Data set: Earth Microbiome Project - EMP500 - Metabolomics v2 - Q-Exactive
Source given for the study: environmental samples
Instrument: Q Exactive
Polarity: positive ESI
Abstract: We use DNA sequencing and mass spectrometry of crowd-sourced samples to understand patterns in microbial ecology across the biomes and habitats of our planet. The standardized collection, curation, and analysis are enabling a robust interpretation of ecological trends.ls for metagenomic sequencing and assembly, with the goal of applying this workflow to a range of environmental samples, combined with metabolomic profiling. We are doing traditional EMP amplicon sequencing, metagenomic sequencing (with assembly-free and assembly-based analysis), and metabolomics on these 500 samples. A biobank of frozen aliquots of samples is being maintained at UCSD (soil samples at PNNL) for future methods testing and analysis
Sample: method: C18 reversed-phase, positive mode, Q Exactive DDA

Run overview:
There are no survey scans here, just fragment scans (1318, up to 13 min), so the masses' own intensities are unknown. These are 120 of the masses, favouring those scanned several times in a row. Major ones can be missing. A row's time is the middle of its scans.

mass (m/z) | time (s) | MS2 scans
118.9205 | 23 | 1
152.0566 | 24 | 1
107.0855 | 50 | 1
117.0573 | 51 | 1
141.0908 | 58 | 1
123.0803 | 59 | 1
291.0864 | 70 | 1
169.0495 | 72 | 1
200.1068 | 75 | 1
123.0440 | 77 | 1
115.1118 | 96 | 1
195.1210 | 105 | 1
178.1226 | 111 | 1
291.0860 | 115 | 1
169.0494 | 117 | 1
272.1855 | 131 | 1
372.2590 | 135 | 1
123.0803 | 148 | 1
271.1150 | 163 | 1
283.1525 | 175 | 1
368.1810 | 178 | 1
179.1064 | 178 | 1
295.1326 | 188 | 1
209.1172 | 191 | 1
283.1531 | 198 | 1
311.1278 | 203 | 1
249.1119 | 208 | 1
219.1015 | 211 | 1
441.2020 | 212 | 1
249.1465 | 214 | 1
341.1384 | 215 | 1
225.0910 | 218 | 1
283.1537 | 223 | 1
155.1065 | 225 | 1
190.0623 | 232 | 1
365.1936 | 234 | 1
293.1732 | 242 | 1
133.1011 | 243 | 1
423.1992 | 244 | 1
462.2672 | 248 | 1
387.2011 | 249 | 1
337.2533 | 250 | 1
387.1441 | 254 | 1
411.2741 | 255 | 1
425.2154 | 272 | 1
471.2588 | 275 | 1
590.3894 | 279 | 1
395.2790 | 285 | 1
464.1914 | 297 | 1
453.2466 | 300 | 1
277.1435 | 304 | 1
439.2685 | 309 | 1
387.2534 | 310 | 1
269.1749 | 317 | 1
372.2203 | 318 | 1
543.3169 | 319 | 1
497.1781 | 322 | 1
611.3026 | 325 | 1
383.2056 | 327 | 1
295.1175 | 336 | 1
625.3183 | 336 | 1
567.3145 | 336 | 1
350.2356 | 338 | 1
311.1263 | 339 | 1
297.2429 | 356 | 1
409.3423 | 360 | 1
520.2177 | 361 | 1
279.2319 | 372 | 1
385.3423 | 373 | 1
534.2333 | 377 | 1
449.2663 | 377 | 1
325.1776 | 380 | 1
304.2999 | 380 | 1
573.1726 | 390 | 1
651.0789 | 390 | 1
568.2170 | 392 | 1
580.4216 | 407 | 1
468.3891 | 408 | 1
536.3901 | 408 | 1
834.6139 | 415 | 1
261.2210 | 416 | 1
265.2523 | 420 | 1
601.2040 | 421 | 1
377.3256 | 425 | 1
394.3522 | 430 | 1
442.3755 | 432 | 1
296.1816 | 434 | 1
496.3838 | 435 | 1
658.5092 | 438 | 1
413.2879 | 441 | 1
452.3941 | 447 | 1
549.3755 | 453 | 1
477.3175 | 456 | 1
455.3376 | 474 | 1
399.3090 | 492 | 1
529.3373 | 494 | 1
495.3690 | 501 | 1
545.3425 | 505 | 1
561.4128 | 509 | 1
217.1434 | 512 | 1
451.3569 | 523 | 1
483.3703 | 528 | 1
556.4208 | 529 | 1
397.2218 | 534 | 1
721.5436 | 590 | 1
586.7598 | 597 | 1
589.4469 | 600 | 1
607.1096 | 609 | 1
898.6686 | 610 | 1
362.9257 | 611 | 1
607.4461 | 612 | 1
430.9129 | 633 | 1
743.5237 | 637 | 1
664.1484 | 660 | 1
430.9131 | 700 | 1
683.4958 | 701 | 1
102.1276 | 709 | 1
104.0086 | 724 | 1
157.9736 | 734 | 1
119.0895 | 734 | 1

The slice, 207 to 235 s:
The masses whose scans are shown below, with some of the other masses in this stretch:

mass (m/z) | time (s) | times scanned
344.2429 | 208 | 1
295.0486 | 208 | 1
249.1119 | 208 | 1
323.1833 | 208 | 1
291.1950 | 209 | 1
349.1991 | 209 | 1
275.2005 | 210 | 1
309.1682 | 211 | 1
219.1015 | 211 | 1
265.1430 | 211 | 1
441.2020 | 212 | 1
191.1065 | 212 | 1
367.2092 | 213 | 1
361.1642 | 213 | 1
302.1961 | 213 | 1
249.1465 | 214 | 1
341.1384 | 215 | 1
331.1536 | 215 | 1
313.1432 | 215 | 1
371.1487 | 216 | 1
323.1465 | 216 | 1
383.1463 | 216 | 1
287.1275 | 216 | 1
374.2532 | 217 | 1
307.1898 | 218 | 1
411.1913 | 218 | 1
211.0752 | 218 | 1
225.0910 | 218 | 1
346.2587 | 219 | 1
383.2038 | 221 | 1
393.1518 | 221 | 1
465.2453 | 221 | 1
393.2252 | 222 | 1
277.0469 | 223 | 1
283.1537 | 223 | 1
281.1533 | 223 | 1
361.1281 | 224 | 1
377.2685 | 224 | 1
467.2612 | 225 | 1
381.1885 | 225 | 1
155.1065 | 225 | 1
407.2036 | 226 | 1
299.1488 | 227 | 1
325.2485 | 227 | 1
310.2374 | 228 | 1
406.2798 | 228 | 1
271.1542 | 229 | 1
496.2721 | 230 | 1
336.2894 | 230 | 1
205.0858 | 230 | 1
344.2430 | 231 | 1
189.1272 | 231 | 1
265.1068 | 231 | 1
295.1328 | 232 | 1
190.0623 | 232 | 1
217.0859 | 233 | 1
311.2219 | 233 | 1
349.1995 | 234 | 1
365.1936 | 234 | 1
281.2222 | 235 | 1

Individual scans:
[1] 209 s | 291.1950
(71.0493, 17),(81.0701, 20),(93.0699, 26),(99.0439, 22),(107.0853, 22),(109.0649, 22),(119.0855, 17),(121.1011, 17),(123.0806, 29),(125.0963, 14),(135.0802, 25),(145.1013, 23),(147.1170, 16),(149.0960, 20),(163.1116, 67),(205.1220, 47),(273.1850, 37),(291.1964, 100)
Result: Ion formula C18H27O3+; adduct and structure open. Confidence 1.00.
Annotated peaks:
- 71.0493 = C4H7O+
- 81.0701 = C6H9+
- 93.0699 = C7H9+ (loss of C11H18O3)
- 99.0439 = C5H7O2+ (loss of C13H20O)
- 107.0853 = C8H11+ (loss of C10H16O3)
- 109.0649 = C7H9O+ (loss of C11H18O2)
- 119.0855 = C9H11+ (loss of C9H16O3)
- 121.1011 = C9H13+ (loss of C9H14O3)
- 123.0806 = C8H11O+ (loss of C10H16O2)
- 125.0963 = C8H13O+ (loss of C10H14O2)
- 135.0802 = C9H11O+ (loss of C9H16O2)
- 145.1013 = C11H13+ (loss of C7H14O3)
- 147.1170 = C11H15+ (loss of C7H12O3)
- 149.0960 = C10H13O+ (loss of C8H14O2)
- 163.1116 = C11H15O+ (loss of C7H12O2)
- 205.1220 = C13H17O2+ (loss of C5H10O)
- 273.1850 = C18H25O2+ (loss of H2O)
- 291.1964 = C18H27O3+ precursor

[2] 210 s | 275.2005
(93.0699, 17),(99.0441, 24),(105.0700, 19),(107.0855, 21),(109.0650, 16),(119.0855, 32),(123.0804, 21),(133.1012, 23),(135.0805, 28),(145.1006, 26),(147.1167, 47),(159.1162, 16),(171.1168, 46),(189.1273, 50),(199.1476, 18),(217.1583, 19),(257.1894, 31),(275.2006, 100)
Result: Ion formula C18H27O2+; adduct and structure open. Confidence 1.00.
Annotated peaks:
- 93.0699 = C7H9+ (loss of C11H18O2)
- 99.0441 = C5H7O2+ (loss of C13H20)
- 105.0700 = C8H9+ (loss of C10H18O2)
- 107.0855 = C8H11+ (loss of C10H16O2)
- 109.0650 = C7H9O+ (loss of C11H18O)
- 119.0855 = C9H11+ (loss of C9H16O2)
- 123.0804 = C8H11O+ (loss of C10H16O)
- 133.1012 = C10H13+ (loss of C8H14O2)
- 135.0805 = C9H11O+ (loss of C9H16O)
- 145.1006 = C11H13+ (loss of C7H14O2)
- 147.1167 = C11H15+ (loss of C7H12O2)
- 159.1162 = C12H15+ (loss of C6H12O2)
- 171.1168 = C13H15+ (loss of C5H12O2)
- 189.1273 = C13H17O+ (loss of C5H10O)
- 199.1476 = C15H19+ (loss of C3H8O2)
- 217.1583 = C15H21O+ (loss of C3H6O)
- 257.1894 = C18H25O+ (loss of H2O)
- 275.2006 = C18H27O2+ precursor

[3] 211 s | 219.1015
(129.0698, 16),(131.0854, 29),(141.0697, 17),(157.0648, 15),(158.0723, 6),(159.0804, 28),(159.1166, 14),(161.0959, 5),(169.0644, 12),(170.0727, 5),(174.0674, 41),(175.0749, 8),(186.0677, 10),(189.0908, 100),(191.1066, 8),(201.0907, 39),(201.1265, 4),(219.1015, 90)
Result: Ion formula C13H15O3+; adduct and structure open. Confidence 1.00.
Annotated peaks:
- 129.0698 = C10H9+ (loss of C3H6O3)
- 131.0854 = C10H11+ (loss of C3H4O3)
- 141.0697 = C11H9+ (loss of C2H6O3)
- 157.0648 = C11H9O+ (loss of C2H6O2)
- 159.0804 = C11H11O+ (loss of C2H4O2)
- 161.0959 = C11H13O+ (loss of C2H2O2)
- 169.0644 = C12H9O+
- 174.0674 = C11H10O2+•
- 175.0749 = C11H11O2+ (loss of C2H4O)
- 186.0677 = C12H10O2+•
- 189.0908 = C12H13O2+ (loss of CH2O)
- 191.1066 = C12H15O2+ (loss of CO)
- 201.0907 = C13H13O2+ (loss of H2O)
- 219.1015 = C13H15O3+ precursor

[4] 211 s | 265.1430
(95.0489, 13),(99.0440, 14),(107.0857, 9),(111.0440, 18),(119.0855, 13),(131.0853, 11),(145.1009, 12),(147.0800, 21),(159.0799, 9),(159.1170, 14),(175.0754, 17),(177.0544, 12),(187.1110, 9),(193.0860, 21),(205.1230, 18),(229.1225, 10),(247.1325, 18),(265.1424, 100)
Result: Ion formula C15H21O4+; adduct and structure open. Confidence 1.00.
Annotated peaks:
- 95.0489 = C6H7O+ (loss of C9H14O3)
- 99.0440 = C5H7O2+ (loss of C10H14O2)
- 107.0857 = C8H11+ (loss of C7H10O4)
- 111.0440 = C6H7O2+ (loss of C9H14O2)
- 119.0855 = C9H11+ (loss of C6H10O4)
- 131.0853 = C10H11+ (loss of C5H10O4)
- 145.1009 = C11H13+ (loss of C4H8O4)
- 147.0800 = C10H11O+ (loss of C5H10O3)
- 159.0799 = C11H11O+ (loss of C4H10O3)
- 159.1170 = C12H15+ (loss of C3H6O4)
- 175.0754 = C11H11O2+ (loss of C4H10O2)
- 177.0544 = C10H9O3+ (loss of C5H12O)
- 187.1110 = C13H15O+ (loss of C2H6O3)
- 193.0860 = C11H13O3+ (loss of C4H8O)
- 205.1230 = C13H17O2+ (loss of C2H4O2)
- 229.1225 = C15H17O2+ (loss of 2 H2O)
- 247.1325 = C15H19O3+ (loss of H2O)
- 265.1424 = C15H21O4+ precursor

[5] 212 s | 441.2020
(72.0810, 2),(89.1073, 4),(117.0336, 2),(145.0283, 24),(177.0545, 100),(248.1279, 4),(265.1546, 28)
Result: [M+H]+, C24H28N2O6, COc1cc(C=CC(=O)NCCCCNC(=O)C=Cc2ccc(O)c(OC)c2)ccc1O, Diferuloyl putrescine [level 2]. (Benzenoids > Phenols).
Annotated peaks:
- 117.0336 = C8H5O+
- 145.0283 = C9H5O2+
- 177.0545 = C10H9O3+ feruloyl acylium
- 248.1279 = C14H18NO3+ (piece *CCCCNC(=O)C=Cc1ccc(O)c(OC)c1)
- 265.1546 = C14H21N2O3+ (piece *NCCCCNC(=O)C=Cc1ccc(O)c(OC)c1)

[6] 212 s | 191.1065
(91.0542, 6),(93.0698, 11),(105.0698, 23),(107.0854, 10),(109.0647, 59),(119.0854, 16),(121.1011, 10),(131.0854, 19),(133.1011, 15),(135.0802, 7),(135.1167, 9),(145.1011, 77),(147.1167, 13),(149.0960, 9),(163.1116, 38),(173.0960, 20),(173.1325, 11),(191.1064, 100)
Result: Ion formula C12H15O2+; adduct and structure open. Confidence 1.00.
Annotated peaks:
- 91.0542 = C7H7+ (loss of C5H8O2)
- 93.0698 = C7H9+ (loss of C5H6O2)
- 105.0698 = C8H9+ (loss of C4H6O2)
- 107.0854 = C8H11+ (loss of C4H4O2)
- 109.0647 = C7H9O+ (loss of C5H6O)
- 119.0854 = C9H11+ (loss of C3H4O2)
- 121.1011 = C9H13+ (loss of C3H2O2)
- 131.0854 = C10H11+ (loss of C2H4O2)
- 133.1011 = C10H13+ (loss of C2H2O2)
- 135.0802 = C9H11O+ (loss of C3H4O)
- 135.1167 = C10H15+ (loss of C2O2)
- 145.1011 = C11H13+ (loss of CH2O2)
- 147.1167 = C11H15+ (loss of CO2)
- 149.0960 = C10H13O+ (loss of C2H2O)
- 163.1116 = C11H15O+ (loss of CO)
- 173.0960 = C12H13O+ (loss of H2O)
- 191.1064 = C12H15O2+ precursor

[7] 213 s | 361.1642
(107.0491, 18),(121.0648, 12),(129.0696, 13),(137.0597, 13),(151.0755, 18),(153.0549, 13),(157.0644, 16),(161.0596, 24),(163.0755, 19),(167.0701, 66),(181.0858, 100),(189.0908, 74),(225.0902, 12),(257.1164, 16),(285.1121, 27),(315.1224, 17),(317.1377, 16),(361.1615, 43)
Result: Ion formula C20H25O6+; adduct and structure open. Confidence 1.00.
Annotated peaks:
- 107.0491 = C7H7O+
- 121.0648 = C8H9O+
- 129.0696 = C10H9+
- 137.0597 = C8H9O2+
- 151.0755 = C9H11O2+
- 153.0549 = C8H9O3+
- 157.0644 = C11H9O+
- 161.0596 = C10H9O2+
- 163.0755 = C10H11O2+ (loss of C10H14O4)
- 167.0701 = C9H11O3+ (loss of C11H14O3)
- 181.0858 = C10H13O3+ (loss of C10H12O3)
- 189.0908 = C12H13O2+ (loss of C8H12O4)
- 225.0902 = C15H13O2+ (loss of C5H12O4)
- 257.1164 = C16H17O3+ (loss of C4H8O3)
- 285.1121 = C17H17O4+ (loss of C3H8O2)
- 315.1224 = C18H19O5+ (loss of C2H6O)
- 317.1377 = C18H21O5+ (loss of C2H4O)
- 361.1615 = C20H25O6+ precursor

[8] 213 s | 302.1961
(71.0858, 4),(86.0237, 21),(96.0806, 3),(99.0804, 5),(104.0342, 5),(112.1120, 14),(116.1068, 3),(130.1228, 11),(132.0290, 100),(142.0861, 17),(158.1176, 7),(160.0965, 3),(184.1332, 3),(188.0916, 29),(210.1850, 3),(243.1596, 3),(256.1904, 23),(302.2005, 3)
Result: C15H28NO5+; most likely C15H27NO5 as [M+H]+. No structure assigned. Confidence 0.96. Likely class: Carboxylic acids and derivatives.
Annotated peaks:
- 71.0858 = C5H11+
- 86.0237 = C3H4NO2+
- 99.0804 = C6H11O+
- 104.0342 = C3H6NO3+ (loss of C12H22O2)
- 112.1120 = C7H14N+ (loss of C8H14O5)
- 130.1228 = C7H16NO+ (loss of C8H12O4)
- 132.0290 = C4H6NO4+ (loss of C11H22O)
- 142.0861 = C7H12NO2+ (loss of C8H16O3)
- 158.1176 = C8H16NO2+ (loss of C7H12O3)
- 188.0916 = C8H14NO4+ (loss of C7H14O)
- 256.1904 = C14H26NO3+ (loss of CH2O2)

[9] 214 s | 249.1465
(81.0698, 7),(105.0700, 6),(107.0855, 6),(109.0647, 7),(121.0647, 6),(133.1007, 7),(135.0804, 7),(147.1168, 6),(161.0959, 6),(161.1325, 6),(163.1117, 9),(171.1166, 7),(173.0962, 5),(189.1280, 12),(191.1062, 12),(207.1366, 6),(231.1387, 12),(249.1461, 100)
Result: Neutral losses: C2H2O to 207.1366. Low-mass fragments fit 171.1166 C13H15+, 163.1117 C11H15O+, 147.1168 C11H15+, 135.0804 C9H11O+, 133.1007 C10H13+, 121.0647 C8H9O+, 109.0647 C7H9O+, 107.0855 C8H11+, 81.0698 C6H9+. Formula: undetermined. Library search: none.

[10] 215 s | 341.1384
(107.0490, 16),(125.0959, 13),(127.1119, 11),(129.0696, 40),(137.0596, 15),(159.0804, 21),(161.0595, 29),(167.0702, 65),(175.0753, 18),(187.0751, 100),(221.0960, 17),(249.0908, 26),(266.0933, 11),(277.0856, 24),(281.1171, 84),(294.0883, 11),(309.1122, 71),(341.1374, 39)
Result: Ion formula C20H21O5+; adduct and structure open. Confidence 0.98.
Annotated peaks:
- 107.0490 = C7H7O+
- 125.0959 = C8H13O+
- 127.1119 = C8H15O+
- 129.0696 = C10H9+
- 137.0596 = C8H9O2+
- 159.0804 = C11H11O+ (loss of C9H10O4)
- 161.0595 = C10H9O2+ (loss of C10H12O3)
- 167.0702 = C9H11O3+ (loss of C11H10O2)
- 175.0753 = C11H11O2+ (loss of C9H10O3)
- 187.0751 = C12H11O2+ (loss of C8H10O3)
- 221.0960 = C16H13O+ (loss of C4H8O4)
- 249.0908 = C17H13O2+ (loss of C3H8O3)
- 266.0933 = C17H14O3+•
- 277.0856 = C18H13O3+
- 281.1171 = C18H17O3+ (loss of C2H4O2)
- 294.0883 = C18H14O4+•
- 309.1122 = C19H17O4+ (loss of CH4O)
- 341.1374 = C20H21O5+ precursor

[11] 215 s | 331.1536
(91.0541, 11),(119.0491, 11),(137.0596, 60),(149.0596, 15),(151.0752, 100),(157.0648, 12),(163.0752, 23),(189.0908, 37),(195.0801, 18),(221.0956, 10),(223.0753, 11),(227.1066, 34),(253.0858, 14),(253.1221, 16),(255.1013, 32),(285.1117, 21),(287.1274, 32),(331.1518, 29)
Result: Ion formula C19H23O5+; adduct and structure open. Confidence 1.00.
Annotated peaks:
- 91.0541 = C7H7+
- 119.0491 = C8H7O+
- 137.0596 = C8H9O2+ (loss of C11H14O3)
- 149.0596 = C9H9O2+ (loss of C10H14O3)
- 151.0752 = C9H11O2+ (loss of C10H12O3)
- 157.0648 = C11H9O+ (loss of C8H14O4)
- 163.0752 = C10H11O2+ (loss of C9H12O3)
- 189.0908 = C12H13O2+ (loss of C7H10O3)
- 195.0801 = C14H11O+ (loss of C5H12O4)
- 221.0956 = C16H13O+
- 227.1066 = C15H15O2+ (loss of C4H8O3)
- 253.0858 = C16H13O3+
- 253.1221 = C17H17O2+ (loss of C2H6O3)
- 255.1013 = C16H15O3+ (loss of C3H8O2)
- 285.1117 = C17H17O4+ (loss of C2H6O)
- 287.1274 = C17H19O4+ (loss of C2H4O)
- 331.1518 = C19H23O5+ precursor

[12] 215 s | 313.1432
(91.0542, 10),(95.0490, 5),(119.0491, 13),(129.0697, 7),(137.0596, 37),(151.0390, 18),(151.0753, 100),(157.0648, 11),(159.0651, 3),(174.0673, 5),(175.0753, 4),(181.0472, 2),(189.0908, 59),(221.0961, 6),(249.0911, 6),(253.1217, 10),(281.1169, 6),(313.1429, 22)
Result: Ion formula C19H21O4+; adduct and structure open. Confidence 1.00.
Annotated peaks:
- 91.0542 = C7H7+
- 95.0490 = C6H7O+
- 119.0491 = C8H7O+ (loss of C11H14O3)
- 129.0697 = C10H9+ (loss of C9H12O4)
- 137.0596 = C8H9O2+ (loss of C11H12O2)
- 151.0390 = C8H7O3+ (loss of C11H14O)
- 151.0753 = C9H11O2+ (loss of C10H10O2)
- 157.0648 = C11H9O+ (loss of C8H12O3)
- 175.0753 = C11H11O2+ (loss of C8H10O2)
- 189.0908 = C12H13O2+ (loss of C7H8O2)
- 221.0961 = C16H13O+ (loss of C3H8O3)
- 249.0911 = C17H13O2+
- 253.1217 = C17H17O2+ (loss of C2H4O2)
- 281.1169 = C18H17O3+ (loss of CH4O)
- 313.1429 = C19H21O4+ precursor

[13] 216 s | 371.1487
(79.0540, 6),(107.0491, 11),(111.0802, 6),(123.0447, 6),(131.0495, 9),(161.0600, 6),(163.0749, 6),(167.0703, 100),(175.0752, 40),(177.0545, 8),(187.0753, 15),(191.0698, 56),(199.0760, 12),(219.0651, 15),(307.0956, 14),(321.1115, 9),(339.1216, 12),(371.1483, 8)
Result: Best ion formula, uncertain: C21H23O6+. Confidence 0.81.
Annotated peaks:
- 79.0540 = C6H7+
- 107.0491 = C7H7O+
- 111.0802 = C7H11O+
- 123.0447 = C7H7O2+
- 131.0495 = C9H7O+
- 161.0600 = C10H9O2+
- 163.0749 = C10H11O2+
- 167.0703 = C9H11O3+
- 175.0752 = C11H11O2+ (loss of C10H12O4)
- 177.0545 = C10H9O3+ (loss of C11H14O3)
- 187.0753 = C12H11O2+ (loss of C9H12O4)
- 191.0698 = C11H11O3+ (loss of C10H12O3)
- 199.0760 = C13H11O2+ (loss of C8H12O4)
- 219.0651 = C12H11O4+ (loss of C9H12O2)
- 307.0956 = C19H15O4+
- 321.1115 = C20H17O4+
- 339.1216 = C20H19O5+ (loss of CH4O)
- 371.1483 = C21H23O6+ precursor

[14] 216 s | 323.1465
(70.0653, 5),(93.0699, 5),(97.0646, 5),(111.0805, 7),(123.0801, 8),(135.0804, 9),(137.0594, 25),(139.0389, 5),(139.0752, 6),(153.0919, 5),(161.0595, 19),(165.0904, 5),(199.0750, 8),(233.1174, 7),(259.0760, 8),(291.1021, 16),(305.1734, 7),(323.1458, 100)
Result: Low-mass fragments fit 139.0752 C8H11O2+, 139.0389 C7H7O3+, 135.0804 C9H11O+, 123.0801 C8H11O+, 111.0805 C7H11O+, 97.0646 C6H9O+, 93.0699 C7H9+, 70.0653 C4H8N+. Possible markers: 70.0653 (proline immonium). Formula: undetermined. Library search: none.

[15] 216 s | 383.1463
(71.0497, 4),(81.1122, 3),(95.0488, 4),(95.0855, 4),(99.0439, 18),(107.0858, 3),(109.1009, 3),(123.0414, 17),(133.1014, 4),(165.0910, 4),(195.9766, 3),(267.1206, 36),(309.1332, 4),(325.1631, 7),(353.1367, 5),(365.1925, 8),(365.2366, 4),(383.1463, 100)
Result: Best ion formula, uncertain: C20H24NaO6+. Confidence 0.84.
Annotated peaks:
- 71.0497 = C4H7O+
- 95.0488 = C6H7O+
- 95.0855 = C7H11+
- 99.0439 = C5H7O2+
- 107.0858 = C8H11+
- 109.1009 = C8H13+
- 123.0414 = C5H8NaO2+
- 133.1014 = C10H13+
- 165.0910 = C10H13O2+
- 267.1206 = C12H20NaO5+ (loss of C8H4O)
- 309.1332 = C16H21O6+ (loss of C4H3Na)
- 353.1367 = C19H22NaO5+ (loss of CH2O)
- 383.1463 = C20H24NaO6+ precursor

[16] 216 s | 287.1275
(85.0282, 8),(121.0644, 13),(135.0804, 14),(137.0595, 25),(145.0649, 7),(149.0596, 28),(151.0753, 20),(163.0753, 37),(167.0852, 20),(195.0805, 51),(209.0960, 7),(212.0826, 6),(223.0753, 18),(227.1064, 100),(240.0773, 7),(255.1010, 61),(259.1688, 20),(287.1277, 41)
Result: Ion formula C17H19O4+; adduct and structure open. Confidence 1.00. Likely class: Stilbenes.
Annotated peaks:
- 85.0282 = C4H5O2+
- 121.0644 = C8H9O+ (loss of C9H10O3)
- 135.0804 = C9H11O+ (loss of C8H8O3)
- 137.0595 = C8H9O2+ (loss of C9H10O2)
- 145.0649 = C10H9O+ (loss of C7H10O3)
- 149.0596 = C9H9O2+ (loss of C8H10O2)
- 151.0753 = C9H11O2+ (loss of C8H8O2)
- 163.0753 = C10H11O2+ (loss of C7H8O2)
- 167.0852 = C13H11+ (loss of C4H8O4)
- 195.0805 = C14H11O+ (loss of C3H8O3)
- 209.0960 = C15H13O+ (loss of C2H6O3)
- 223.0753 = C15H11O2+
- 227.1064 = C15H15O2+ (loss of C2H4O2)
- 255.1010 = C16H15O3+ (loss of CH4O)
- 287.1277 = C17H19O4+ precursor

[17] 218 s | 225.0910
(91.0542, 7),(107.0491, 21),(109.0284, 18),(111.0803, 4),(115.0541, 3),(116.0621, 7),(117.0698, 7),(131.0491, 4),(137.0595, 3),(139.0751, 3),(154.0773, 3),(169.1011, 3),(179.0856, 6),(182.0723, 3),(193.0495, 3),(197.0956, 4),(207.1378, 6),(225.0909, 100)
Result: The ion is best explained as C15H13O2+.
Annotated peaks:
- 91.0542 = C7H7+ (loss of C8H6O2)
- 107.0491 = C7H7O+ (loss of C8H6O)
- 109.0284 = C6H5O2+ (loss of C9H8)
- 115.0541 = C9H7+ (loss of C6H6O2)
- 116.0621 = C9H8+•
- 117.0698 = C9H9+ (loss of C6H4O2)
- 131.0491 = C9H7O+ (loss of C6H6O)
- 137.0595 = C8H9O2+ (loss of C7H4)
- 154.0773 = C12H10+•
- 169.1011 = C13H13+ (loss of C2O2)
- 179.0856 = C14H11+ (loss of CH2O2)
- 182.0723 = C13H10O+•
- 197.0956 = C14H13O+ (loss of CO)
- 225.0909 = C15H13O2+ precursor

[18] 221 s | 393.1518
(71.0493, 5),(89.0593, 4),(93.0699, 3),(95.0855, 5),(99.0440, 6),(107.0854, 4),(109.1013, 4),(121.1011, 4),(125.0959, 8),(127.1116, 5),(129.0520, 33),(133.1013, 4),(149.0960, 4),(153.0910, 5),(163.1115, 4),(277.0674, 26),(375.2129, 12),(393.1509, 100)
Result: C18H26NaO8+; most likely C18H26O8 as [M+Na]+. No structure assigned. Confidence 0.78.
Annotated peaks:
- 71.0493 = C4H7O+
- 89.0593 = C4H9O2+
- 93.0699 = C7H9+
- 95.0855 = C7H11+
- 99.0440 = C5H7O2+
- 107.0854 = C8H11+
- 109.1013 = C8H13+
- 121.1011 = C9H13+
- 125.0959 = C8H13O+
- 127.1116 = C8H15O+
- 129.0520 = C4H10NaO3+
- 133.1013 = C10H13+
- 149.0960 = C10H13O+
- 153.0910 = C9H13O2+
- 163.1115 = C11H15O+
- 277.0674 = C12H14NaO6+ (loss of C6H12O2)
- 393.1509 = C18H26NaO8+ precursor

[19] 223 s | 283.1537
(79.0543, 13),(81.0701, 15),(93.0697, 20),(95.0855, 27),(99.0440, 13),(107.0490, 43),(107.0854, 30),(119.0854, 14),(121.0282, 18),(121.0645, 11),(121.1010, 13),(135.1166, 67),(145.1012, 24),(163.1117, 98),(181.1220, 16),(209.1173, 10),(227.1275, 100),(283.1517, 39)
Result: Ion formula C15H23O5+; adduct and structure open. Confidence 1.00.
Annotated peaks:
- 79.0543 = C6H7+
- 81.0701 = C6H9+
- 93.0697 = C7H9+ (loss of C8H14O5)
- 95.0855 = C7H11+ (loss of C8H12O5)
- 99.0440 = C5H7O2+ (loss of C10H16O3)
- 107.0490 = C7H7O+ (loss of C8H16O4)
- 107.0854 = C8H11+ (loss of C7H12O5)
- 119.0854 = C9H11+ (loss of C6H12O5)
- 121.0282 = C7H5O2+ (loss of C8H18O3)
- 121.0645 = C8H9O+ (loss of C7H14O4)
- 121.1010 = C9H13+ (loss of C6H10O5)
- 135.1166 = C10H15+ (loss of C5H8O5)
- 145.1012 = C11H13+ (loss of C4H10O5)
- 163.1117 = C11H15O+ (loss of C4H8O4)
- 181.1220 = C11H17O2+ (loss of C4H6O3)
- 209.1173 = C12H17O3+ (loss of C3H6O2)
- 227.1275 = C12H19O4+ (loss of C3H4O)
- 283.1517 = C15H23O5+ precursor

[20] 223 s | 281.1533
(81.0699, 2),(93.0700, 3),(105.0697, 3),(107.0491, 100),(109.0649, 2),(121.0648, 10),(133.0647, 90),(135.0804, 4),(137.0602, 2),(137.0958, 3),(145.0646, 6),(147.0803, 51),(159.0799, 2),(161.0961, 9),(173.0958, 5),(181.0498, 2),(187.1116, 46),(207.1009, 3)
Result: Ion formula C19H21O2+; adduct and structure open. Confidence 0.98.
Annotated peaks:
- 107.0491 = C7H7O+ (loss of C12H14O)
- 121.0648 = C8H9O+ (loss of C11H12O)
- 133.0647 = C9H9O+ (loss of C10H12O)
- 135.0804 = C9H11O+ (loss of C10H10O)
- 145.0646 = C10H9O+ (loss of C9H12O)
- 147.0803 = C10H11O+ (loss of C9H10O)
- 161.0961 = C11H13O+ (loss of C8H8O)
- 173.0958 = C12H13O+ (loss of C7H8O)
- 187.1116 = C13H15O+ (loss of C6H6O)

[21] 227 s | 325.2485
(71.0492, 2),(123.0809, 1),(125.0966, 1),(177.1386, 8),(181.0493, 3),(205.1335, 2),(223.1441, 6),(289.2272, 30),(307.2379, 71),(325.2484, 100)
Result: C18H33N2O3+; most likely C18H32N2O3 as [M+H]+. No structure assigned. Confidence 0.89.
Annotated peaks:
- 177.1386 = C11H17N2+ (loss of C7H16O3)
- 223.1441 = C12H19N2O2+ (loss of C6H14O)
- 289.2272 = C18H29N2O+ (loss of 2 H2O)
- 307.2379 = C18H31N2O2+ (loss of H2O)
- 325.2484 = C18H33N2O3+ precursor

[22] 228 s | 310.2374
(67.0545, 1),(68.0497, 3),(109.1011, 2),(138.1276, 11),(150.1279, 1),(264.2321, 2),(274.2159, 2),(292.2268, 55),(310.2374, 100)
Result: Ion formula C18H32NO3+; adduct and structure open. Confidence 0.99.
Annotated peaks:
- 68.0497 = C4H6N+
- 138.1276 = C9H16N+ (loss of C9H16O3)
- 292.2268 = C18H30NO2+ (loss of H2O)
- 310.2374 = C18H32NO3+ precursor

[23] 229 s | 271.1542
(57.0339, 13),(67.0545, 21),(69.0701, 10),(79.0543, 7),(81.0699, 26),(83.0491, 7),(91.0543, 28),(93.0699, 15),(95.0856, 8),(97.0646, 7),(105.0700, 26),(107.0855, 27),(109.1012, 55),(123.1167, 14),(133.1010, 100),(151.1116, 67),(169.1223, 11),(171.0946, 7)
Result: Ion formula C14H23O5+; adduct and structure open. Confidence 0.99.
Annotated peaks:
- 57.0339 = C3H5O+
- 67.0545 = C5H7+
- 69.0701 = C5H9+
- 79.0543 = C6H7+ (loss of C8H16O5)
- 81.0699 = C6H9+ (loss of C8H14O5)
- 83.0491 = C5H7O+ (loss of C9H16O4)
- 91.0543 = C7H7+ (loss of C7H16O5)
- 93.0699 = C7H9+ (loss of C7H14O5)
- 95.0856 = C7H11+ (loss of C7H12O5)
- 97.0646 = C6H9O+ (loss of C8H14O4)
- 105.0700 = C8H9+ (loss of C6H14O5)
- 107.0855 = C8H11+ (loss of C6H12O5)
- 109.1012 = C8H13+ (loss of C6H10O5)
- 123.1167 = C9H15+ (loss of C5H8O5)
- 133.1010 = C10H13+ (loss of C4H10O5)
- 151.1116 = C10H15O+ (loss of C4H8O4)
- 169.1223 = C10H17O2+ (loss of C4H6O3)

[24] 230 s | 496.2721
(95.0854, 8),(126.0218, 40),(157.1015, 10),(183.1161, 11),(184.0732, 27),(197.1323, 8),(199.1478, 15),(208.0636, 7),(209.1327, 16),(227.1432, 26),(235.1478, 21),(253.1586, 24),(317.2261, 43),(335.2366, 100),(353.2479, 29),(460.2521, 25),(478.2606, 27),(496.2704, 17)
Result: Ion formula C26H42NO6S+; adduct and structure open. Confidence 1.00. Likely class: Steroids and steroid derivatives.
Annotated peaks:
- 95.0854 = C7H11+
- 126.0218 = C2H8NO3S+
- 157.1015 = C12H13+
- 183.1161 = C14H15+
- 197.1323 = C15H17+
- 199.1478 = C15H19+
- 208.0636 = C7H14NO4S+
- 209.1327 = C16H17+
- 227.1432 = C16H19O+
- 235.1478 = C18H19+
- 253.1586 = C18H21O+
- 317.2261 = C24H29+
- 335.2366 = C24H31O+
- 353.2479 = C24H33O2+
- 460.2521 = C26H38NO4S+ (loss of 2 H2O)
- 478.2606 = C26H40NO5S+ (loss of H2O)
- 496.2704 = C26H42NO6S+ precursor

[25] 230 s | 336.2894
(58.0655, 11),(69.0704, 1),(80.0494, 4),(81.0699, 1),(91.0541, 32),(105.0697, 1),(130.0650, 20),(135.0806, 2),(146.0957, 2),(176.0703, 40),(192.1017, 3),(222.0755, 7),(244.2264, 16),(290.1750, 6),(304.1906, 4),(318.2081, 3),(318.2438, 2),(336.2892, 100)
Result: C21H38NO2+; most likely C21H38NO2 as [M]+. No structure assigned. Confidence 0.92. Likely class: Benzene and substituted derivatives.
Structure candidates for C21H38NO2 [M]+, most likely first:
- C[N+](C)(CCCCCCCCCCC(O)CO)Cc1ccccc1 (in silico): 0.17
- something else: 0.83
Annotated peaks:
- 58.0655 = C3H8N+
- 80.0494 = C5H6N+
- 91.0541 = C7H7+
- 130.0650 = C9H8N+
- 135.0806 = C9H11O+
- 146.0957 = C10H12N+
- 244.2264 = C14H30NO2+ (loss of C7H8)
- 336.2892 = C21H38NO2+ precursor

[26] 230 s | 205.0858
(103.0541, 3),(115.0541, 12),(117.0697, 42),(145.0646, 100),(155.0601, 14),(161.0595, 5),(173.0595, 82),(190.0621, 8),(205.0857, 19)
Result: Level 3: related to the [M+H-H2O]+ ion of Sinapyl alcohol, COc1cc(C=CCO)cc(OC)c1O, with +C (+12.0000 Da). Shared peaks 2, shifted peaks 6. That gives C12H13O3+. Treat the relationship as a lead only.
Annotated peaks:
- 103.0541 = C8H7+ (loss of C4H6O3)
- 115.0541 = C9H7+ (loss of C3H6O3)
- 117.0697 = C9H9+ (loss of C3H4O3)
- 145.0646 = C10H9O+ (loss of C2H4O2)
- 161.0595 = C10H9O2+ (loss of C2H4O)
- 173.0595 = C11H9O2+ (loss of CH4O)
- 205.0857 = C12H13O3+ precursor

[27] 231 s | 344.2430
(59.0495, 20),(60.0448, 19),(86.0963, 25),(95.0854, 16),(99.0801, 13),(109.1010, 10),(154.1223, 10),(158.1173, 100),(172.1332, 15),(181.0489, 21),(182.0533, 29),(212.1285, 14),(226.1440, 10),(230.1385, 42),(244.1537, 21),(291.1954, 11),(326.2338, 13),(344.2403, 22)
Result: Ion formula C18H34NO5+; adduct and structure open. Confidence 0.92.
Annotated peaks:
- 59.0495 = C3H7O+
- 60.0448 = C2H6NO+
- 86.0963 = C5H12N+
- 95.0854 = C7H11+
- 99.0801 = C6H11O+
- 109.1010 = C8H13+
- 154.1223 = C9H16NO+ (loss of C9H18O4)
- 158.1173 = C8H16NO2+ (loss of C10H18O3)
- 172.1332 = C9H18NO2+ (loss of C9H16O3)
- 181.0489 = C9H9O4+
- 212.1285 = C11H18NO3+ (loss of C7H16O2)
- 226.1440 = C12H20NO3+ (loss of C6H14O2)
- 230.1385 = C11H20NO4+ (loss of C7H14O)
- 244.1537 = C12H22NO4+ (loss of C6H12O)
- 291.1954 = C18H27O3+ (loss of 2 H2O + NH3)
- 344.2403 = C18H34NO5+ precursor

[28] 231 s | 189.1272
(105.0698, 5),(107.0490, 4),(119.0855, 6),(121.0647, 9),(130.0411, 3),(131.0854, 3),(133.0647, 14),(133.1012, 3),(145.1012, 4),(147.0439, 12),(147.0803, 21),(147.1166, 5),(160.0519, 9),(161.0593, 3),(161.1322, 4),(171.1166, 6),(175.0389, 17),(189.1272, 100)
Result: Ion formula C13H17O+; adduct and structure open. Confidence 0.99.
Annotated peaks:
- 105.0698 = C8H9+ (loss of C5H8O)
- 107.0490 = C7H7O+ (loss of C6H10)
- 119.0855 = C9H11+ (loss of C4H6O)
- 121.0647 = C8H9O+ (loss of C5H8)
- 131.0854 = C10H11+ (loss of C3H6O)
- 133.0647 = C9H9O+ (loss of C4H8)
- 133.1012 = C10H13+ (loss of C3H4O)
- 145.1012 = C11H13+ (loss of C2H4O)
- 147.0803 = C10H11O+ (loss of C3H6)
- 147.1166 = C11H15+ (loss of C2H2O)
- 161.1322 = C12H17+ (loss of CO)
- 171.1166 = C13H15+ (loss of H2O)
- 189.1272 = C13H17O+ precursor

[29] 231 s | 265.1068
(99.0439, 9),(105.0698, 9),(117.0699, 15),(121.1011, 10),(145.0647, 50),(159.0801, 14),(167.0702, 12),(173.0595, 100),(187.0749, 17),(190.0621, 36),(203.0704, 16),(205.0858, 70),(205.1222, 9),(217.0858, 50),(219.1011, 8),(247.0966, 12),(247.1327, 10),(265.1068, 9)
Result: Ion formula C14H17O5+; adduct and structure open. Confidence 1.00.
Annotated peaks:
- 99.0439 = C5H7O2+ (loss of C9H10O3)
- 105.0698 = C8H9+ (loss of C6H8O5)
- 117.0699 = C9H9+ (loss of C5H8O5)
- 121.1011 = C9H13+ (loss of C5H4O5)
- 145.0647 = C10H9O+ (loss of C4H8O4)
- 159.0801 = C11H11O+ (loss of C3H6O4)
- 167.0702 = C9H11O3+ (loss of C5H6O2)
- 173.0595 = C11H9O2+ (loss of C3H8O3)
- 187.0749 = C12H11O2+ (loss of C2H6O3)
- 190.0621 = C11H10O3+•
- 203.0704 = C12H11O3+ (loss of C2H6O2)
- 205.0858 = C12H13O3+ (loss of C2H4O2)
- 217.0858 = C13H13O3+ (loss of CH4O2)
- 219.1011 = C13H15O3+ (loss of CH2O2)
- 247.0966 = C14H15O4+ (loss of H2O)
- 265.1068 = C14H17O5+ precursor

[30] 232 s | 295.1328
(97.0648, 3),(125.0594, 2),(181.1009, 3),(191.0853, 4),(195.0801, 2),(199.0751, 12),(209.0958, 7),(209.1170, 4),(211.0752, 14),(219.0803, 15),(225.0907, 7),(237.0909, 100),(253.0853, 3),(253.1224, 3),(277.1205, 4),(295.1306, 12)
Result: Ion formula C19H19O3+; adduct and structure open. Confidence 1.00.
Annotated peaks:
- 199.0751 = C13H11O2+ (loss of C6H8O)
- 209.0958 = C15H13O+ (loss of C4H6O2)
- 211.0752 = C14H11O2+ (loss of C5H8O)
- 219.0803 = C16H11O+ (loss of C3H8O2)
- 225.0907 = C15H13O2+ (loss of C4H6O)
- 237.0909 = C16H13O2+ (loss of C3H6O)
- 295.1306 = C19H19O3+ precursor

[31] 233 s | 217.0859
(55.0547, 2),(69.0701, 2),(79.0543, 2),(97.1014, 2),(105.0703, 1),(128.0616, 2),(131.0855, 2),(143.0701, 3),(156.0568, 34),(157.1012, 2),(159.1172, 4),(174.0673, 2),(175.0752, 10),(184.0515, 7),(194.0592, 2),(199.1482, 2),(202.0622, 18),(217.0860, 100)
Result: Ion formula C13H13O3+; adduct and structure open. Confidence 1.00.
Annotated peaks:
- 55.0547 = C4H7+ (loss of C9H6O3)
- 69.0701 = C5H9+ (loss of C8H4O3)
- 79.0543 = C6H7+ (loss of C7H6O3)
- 105.0703 = C8H9+ (loss of C5H4O3)
- 131.0855 = C10H11+ (loss of C3H2O3)
- 156.0568 = C11H8O+•
- 175.0752 = C11H11O2+ (loss of C2H2O)
- 184.0515 = C12H8O2+•
- 202.0622 = C12H10O3+•
- 217.0860 = C13H13O3+ precursor

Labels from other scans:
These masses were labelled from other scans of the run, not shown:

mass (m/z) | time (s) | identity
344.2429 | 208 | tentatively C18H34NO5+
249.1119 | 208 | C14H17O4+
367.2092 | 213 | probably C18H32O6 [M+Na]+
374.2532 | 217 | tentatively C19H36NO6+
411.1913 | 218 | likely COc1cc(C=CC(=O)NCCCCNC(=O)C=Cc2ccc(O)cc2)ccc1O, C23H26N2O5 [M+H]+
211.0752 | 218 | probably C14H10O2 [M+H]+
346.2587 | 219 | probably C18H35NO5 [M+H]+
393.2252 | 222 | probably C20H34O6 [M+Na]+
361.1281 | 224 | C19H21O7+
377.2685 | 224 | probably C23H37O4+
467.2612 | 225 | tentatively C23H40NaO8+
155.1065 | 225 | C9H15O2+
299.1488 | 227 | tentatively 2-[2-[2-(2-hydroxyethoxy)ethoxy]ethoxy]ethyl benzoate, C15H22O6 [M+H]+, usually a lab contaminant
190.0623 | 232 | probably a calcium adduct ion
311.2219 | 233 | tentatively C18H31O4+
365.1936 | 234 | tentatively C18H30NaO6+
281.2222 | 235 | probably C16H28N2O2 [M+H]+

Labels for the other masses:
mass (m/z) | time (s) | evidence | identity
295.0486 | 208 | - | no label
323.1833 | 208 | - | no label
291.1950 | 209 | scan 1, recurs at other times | C18H27O3+ (perhaps background, or a peak's tail)
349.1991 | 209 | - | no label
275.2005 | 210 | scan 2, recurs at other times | C18H27O2+ (perhaps background, or a peak's tail)
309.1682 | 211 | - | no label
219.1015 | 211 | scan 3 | C13H15O3+
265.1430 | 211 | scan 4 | C15H21O4+
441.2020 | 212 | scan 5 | putatively Diferuloyl putrescine, C24H28N2O6 [M+H]+
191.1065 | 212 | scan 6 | C12H15O2+
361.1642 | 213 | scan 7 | C20H25O6+
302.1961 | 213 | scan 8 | probably C15H27NO5 [M+H]+
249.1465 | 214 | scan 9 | no label
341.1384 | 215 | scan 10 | C20H21O5+
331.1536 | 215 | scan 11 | C19H23O5+
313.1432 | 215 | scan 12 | C19H21O4+
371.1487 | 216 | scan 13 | tentatively C21H23O6+
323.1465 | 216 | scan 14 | no label
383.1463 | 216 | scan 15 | tentatively C20H24NaO6+
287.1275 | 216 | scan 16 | C17H19O4+
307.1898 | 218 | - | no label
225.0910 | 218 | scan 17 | C15H13O2+
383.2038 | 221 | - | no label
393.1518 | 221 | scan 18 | probably C18H26O8 [M+Na]+
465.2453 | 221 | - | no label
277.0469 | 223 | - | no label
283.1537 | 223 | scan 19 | C15H23O5+
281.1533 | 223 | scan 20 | C19H21O2+
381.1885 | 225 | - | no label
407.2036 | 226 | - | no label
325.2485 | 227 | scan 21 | probably C18H32N2O3 [M+H]+
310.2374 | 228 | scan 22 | C18H32NO3+
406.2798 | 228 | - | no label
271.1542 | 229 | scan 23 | C14H23O5+
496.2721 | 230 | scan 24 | C26H42NO6S+
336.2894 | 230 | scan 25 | probably C21H38NO2 [M]+
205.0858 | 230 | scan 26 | C12H13O3+
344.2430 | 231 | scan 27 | C18H34NO5+
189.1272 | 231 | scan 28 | C13H17O+
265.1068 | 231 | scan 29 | C14H17O5+
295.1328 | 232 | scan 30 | C19H19O3+
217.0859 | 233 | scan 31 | C13H13O3+
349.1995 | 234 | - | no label